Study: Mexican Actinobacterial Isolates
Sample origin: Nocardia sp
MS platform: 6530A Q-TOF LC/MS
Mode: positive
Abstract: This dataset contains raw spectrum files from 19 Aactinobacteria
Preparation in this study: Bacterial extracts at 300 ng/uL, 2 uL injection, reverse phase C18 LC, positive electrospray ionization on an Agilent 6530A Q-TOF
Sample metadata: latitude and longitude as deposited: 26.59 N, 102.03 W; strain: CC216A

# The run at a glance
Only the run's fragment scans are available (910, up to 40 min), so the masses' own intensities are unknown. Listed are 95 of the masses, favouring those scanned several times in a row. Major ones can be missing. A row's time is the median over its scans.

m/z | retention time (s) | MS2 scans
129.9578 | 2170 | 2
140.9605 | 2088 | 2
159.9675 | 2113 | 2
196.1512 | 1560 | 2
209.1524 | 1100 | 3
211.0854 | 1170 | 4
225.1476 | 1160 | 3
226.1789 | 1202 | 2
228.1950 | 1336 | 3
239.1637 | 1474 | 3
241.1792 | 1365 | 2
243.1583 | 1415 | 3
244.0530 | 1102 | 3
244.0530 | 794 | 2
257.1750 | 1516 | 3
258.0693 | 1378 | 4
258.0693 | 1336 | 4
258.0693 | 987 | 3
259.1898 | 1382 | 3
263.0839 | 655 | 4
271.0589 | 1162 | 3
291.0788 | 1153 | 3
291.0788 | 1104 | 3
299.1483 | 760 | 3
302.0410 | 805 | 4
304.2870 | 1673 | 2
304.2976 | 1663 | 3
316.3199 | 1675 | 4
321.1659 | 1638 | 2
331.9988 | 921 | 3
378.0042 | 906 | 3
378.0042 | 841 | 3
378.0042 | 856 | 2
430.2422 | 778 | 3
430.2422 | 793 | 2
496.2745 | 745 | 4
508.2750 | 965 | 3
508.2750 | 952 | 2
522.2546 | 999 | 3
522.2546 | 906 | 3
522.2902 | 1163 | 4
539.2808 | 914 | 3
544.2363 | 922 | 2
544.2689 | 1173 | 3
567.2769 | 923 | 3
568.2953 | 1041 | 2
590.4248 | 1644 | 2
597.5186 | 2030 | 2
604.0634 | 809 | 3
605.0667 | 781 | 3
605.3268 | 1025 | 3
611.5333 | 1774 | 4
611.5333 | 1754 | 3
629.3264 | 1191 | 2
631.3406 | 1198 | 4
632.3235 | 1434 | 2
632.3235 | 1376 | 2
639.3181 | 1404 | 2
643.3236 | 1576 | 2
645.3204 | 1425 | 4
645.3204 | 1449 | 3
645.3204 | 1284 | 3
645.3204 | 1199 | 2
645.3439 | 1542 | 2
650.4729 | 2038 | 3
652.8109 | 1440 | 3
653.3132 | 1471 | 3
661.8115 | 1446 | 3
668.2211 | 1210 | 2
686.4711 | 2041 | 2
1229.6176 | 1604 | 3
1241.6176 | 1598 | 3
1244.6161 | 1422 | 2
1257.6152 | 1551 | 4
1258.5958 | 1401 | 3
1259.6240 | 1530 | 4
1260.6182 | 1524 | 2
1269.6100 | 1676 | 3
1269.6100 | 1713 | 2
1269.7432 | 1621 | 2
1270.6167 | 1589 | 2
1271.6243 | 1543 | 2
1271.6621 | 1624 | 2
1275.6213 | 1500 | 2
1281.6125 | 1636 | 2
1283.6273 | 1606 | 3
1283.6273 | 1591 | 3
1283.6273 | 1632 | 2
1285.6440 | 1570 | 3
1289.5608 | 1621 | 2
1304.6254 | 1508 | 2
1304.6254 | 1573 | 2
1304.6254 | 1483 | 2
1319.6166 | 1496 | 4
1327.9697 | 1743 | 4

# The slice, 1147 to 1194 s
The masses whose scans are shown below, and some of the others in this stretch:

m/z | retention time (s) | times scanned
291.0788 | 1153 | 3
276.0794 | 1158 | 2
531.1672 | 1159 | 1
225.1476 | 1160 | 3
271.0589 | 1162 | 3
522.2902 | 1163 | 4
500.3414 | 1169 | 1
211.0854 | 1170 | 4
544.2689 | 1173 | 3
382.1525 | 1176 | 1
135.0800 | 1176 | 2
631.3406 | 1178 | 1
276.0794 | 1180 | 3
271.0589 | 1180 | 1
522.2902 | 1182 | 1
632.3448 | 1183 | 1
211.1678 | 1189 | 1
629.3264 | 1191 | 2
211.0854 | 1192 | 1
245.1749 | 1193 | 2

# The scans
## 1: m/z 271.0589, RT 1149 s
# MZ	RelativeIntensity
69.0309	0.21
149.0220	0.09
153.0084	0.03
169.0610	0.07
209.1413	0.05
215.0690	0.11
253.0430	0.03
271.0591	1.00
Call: Tentative composition C15H11O5+. A better scan would help confirm this.

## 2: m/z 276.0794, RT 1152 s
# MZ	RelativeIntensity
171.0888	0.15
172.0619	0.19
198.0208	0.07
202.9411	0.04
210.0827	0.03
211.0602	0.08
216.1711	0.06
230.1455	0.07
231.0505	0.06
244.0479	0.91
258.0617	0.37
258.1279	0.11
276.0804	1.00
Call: Tentative composition C13H14N3O2S+. A better scan would help confirm this. Much of the strong signal is not assigned to this ion.

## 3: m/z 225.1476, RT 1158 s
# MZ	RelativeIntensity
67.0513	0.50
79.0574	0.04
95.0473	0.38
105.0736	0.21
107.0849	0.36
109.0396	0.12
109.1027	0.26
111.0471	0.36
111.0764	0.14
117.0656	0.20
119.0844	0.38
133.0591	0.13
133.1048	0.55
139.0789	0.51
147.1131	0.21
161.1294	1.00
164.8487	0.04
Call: Ion formula C13H21O3+; adduct and structure open. A better scan would help confirm this. Much of the strong signal is not assigned to this ion.

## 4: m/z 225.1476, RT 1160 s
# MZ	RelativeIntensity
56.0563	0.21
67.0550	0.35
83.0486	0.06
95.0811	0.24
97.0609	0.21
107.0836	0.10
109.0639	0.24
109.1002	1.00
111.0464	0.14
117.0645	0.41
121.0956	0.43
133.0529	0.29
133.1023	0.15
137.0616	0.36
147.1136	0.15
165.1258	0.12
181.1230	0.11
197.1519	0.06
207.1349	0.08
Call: Ion formula C13H21O3+; adduct and structure open. A better scan would help confirm this. Much of the strong signal is not assigned to this ion.

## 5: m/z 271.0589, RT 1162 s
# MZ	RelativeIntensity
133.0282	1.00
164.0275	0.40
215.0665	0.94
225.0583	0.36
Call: Tentative composition C15H11O5+.

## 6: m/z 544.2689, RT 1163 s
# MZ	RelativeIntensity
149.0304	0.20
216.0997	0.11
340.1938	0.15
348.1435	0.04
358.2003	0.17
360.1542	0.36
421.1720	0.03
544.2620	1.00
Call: Ranked ion formulas (unconfirmed): C26H43NO9P+ 0.17. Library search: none.

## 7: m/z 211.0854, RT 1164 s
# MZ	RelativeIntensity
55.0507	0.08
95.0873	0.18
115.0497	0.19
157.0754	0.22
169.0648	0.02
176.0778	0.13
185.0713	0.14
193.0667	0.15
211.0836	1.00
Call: Tentative composition C13H11N2O+. A better scan would help confirm this.

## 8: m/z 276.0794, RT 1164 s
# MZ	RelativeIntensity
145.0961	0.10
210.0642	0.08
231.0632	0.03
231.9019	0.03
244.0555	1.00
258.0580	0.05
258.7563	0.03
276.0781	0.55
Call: Tentatively Collismycin A, COc1cc(-c2ccccn2)nc(C=NO)c1SC (C13H13N3O2S, [M+H]+). (p = 0.67). Likely class: Pyridines and derivatives.
Ranked candidates for C13H13N3O2S [M+H]+: Collismycin A, COc1cc(-c2ccccn2)nc(C=NO)c1SC, p=67%; something else, p=33%
Peaks: 210.0642 = C12H8N3O+; 244.0555 = C12H10N3OS+ loss of CH4O; 276.0781 = C13H14N3O2S+ (precursor)

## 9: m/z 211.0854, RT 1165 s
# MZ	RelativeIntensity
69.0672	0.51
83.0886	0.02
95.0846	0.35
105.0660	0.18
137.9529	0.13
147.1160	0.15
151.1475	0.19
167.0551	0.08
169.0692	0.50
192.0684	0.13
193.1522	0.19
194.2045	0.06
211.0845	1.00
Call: Tentative composition C13H11N2O+. A better scan would help confirm this. Much of the strong signal is not assigned to this ion.

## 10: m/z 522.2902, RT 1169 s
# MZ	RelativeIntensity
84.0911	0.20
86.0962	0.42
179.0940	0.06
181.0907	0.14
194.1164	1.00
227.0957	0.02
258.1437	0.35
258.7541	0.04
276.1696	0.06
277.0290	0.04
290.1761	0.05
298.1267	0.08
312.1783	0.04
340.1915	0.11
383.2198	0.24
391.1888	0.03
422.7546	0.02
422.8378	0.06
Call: Small ions: 86.0962 C5H12N+. Ranked ion formulas (unconfirmed): C28H44NO6S+ 0.15. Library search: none.

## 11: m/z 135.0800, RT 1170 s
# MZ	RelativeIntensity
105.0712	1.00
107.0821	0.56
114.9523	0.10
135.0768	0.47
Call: Ion C9H11O+, likely [M+H]+ of C9H10O; structure open. (p = 0.81).
Ranked candidates for C9H10O [M+H]+: 7-ethylidenecyclohepta-2,5-dien-1-one, CC=C1C=CCC=CC1=O, p=28%; 2-cyclopenta-1,3-dien-1-ylbut-2-enal, CC=C(C=O)C1=CC=CC1, p=7%; 2-[(1E)-3-methylbuta-1,3-dienyl]furan, C=C(C)C=Cc1ccco1, p=5%; something else, p=60%
Peaks: 105.0712 = C8H9+ loss of CH2O

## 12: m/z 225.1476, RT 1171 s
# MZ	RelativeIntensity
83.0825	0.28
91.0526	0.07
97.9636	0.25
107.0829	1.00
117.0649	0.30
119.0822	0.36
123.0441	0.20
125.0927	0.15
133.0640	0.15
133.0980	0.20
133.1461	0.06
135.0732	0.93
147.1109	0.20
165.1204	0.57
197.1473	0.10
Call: Tentative composition C13H21O3+. A better scan would help confirm this. Much of the strong signal is not assigned to this ion.

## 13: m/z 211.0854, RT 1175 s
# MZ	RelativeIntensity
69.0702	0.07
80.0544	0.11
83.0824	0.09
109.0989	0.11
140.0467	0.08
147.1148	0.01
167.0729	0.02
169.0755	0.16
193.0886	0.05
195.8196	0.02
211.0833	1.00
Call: Mass differences fit C2H2O to 169.0755. Small ions: 69.0702 C5H9+. Formula: undetermined. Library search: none.

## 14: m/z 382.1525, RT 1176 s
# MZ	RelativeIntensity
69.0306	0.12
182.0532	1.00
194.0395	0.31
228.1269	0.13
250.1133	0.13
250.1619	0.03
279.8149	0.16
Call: Tentative composition C16H24N5O4S+. A better scan would help confirm this. Much of the strong signal is not assigned to this ion.

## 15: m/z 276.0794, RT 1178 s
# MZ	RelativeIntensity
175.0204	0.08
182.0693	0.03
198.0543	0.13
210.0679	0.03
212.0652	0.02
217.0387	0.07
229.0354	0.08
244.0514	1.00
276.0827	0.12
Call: [M+H]+ of C13H13N3O2S, probably Collismycin A, COc1cc(-c2ccccn2)nc(C=NO)c1SC. (p = 0.85).
Ranked candidates for C13H13N3O2S [M+H]+: Collismycin A, COc1cc(-c2ccccn2)nc(C=NO)c1SC, p=85%; something else, p=15%
Peaks: 175.0204 = C10H7OS+; 198.0543 = C12H8NO2+ loss of CH6N2S; 244.0514 = C12H10N3OS+ loss of CH4O; 276.0827 = C13H14N3O2S+ (precursor)

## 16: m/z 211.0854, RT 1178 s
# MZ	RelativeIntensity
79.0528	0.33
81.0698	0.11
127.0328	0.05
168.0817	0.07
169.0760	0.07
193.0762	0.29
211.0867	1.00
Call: Tentative composition C13H11N2O+. (p = 0.52).
Peaks: 79.0528 = C6H7+; 168.0817 = C12H10N+ loss of HNCO; 169.0760 = C11H9N2+ loss of C2H2O; 193.0762 = C13H9N2+ loss of H2O; 211.0867 = C13H11N2O+ (precursor)

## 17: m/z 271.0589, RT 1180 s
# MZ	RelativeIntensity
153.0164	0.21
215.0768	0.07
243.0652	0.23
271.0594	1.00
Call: Ion formula C15H11O5+; adduct and structure open. (p = 0.98).
Peaks: 153.0164 = C7H5O4+; 243.0652 = C14H11O4+ loss of CO; 271.0594 = C15H11O5+ (precursor)

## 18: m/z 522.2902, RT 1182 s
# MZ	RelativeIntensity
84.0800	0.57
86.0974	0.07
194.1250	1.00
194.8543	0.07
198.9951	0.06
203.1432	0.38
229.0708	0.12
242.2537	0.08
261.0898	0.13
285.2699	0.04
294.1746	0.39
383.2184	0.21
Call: Small ions: 86.0974 C5H12N+, 84.0800 C5H10N+. Formula: undetermined. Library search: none.

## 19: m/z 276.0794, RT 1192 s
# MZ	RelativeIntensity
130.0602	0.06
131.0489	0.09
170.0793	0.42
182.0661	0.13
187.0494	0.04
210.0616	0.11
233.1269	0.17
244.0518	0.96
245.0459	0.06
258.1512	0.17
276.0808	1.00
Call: [M+H]+ of C13H13N3O2S, probably Collismycin A, COc1cc(-c2ccccn2)nc(C=NO)c1SC.

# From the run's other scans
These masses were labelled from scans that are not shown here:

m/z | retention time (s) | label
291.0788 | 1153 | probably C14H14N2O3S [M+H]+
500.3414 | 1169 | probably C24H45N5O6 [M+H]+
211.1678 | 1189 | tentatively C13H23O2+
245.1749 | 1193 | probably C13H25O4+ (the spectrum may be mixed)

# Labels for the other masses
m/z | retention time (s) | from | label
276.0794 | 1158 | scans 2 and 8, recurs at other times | tentatively Collismycin A, C13H13N3O2S [M+H]+ (perhaps background, or a peak's tail)
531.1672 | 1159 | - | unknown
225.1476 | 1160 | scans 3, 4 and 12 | probably C13H21O3+ (the spectrum may be mixed)
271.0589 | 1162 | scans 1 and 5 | tentatively C15H11O5+
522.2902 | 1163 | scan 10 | unknown
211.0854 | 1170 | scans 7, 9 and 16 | tentatively C13H11N2O+
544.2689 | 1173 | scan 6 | unknown
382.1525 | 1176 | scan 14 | tentatively C16H24N5O4S+ (the spectrum may be mixed)
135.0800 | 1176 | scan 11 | probably C9H10O [M+H]+
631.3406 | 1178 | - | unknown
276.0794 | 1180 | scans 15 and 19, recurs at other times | likely Collismycin A, C13H13N3O2S [M+H]+ (perhaps background, or a peak's tail)
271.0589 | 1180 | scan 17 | C15H11O5+
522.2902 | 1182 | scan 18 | unknown
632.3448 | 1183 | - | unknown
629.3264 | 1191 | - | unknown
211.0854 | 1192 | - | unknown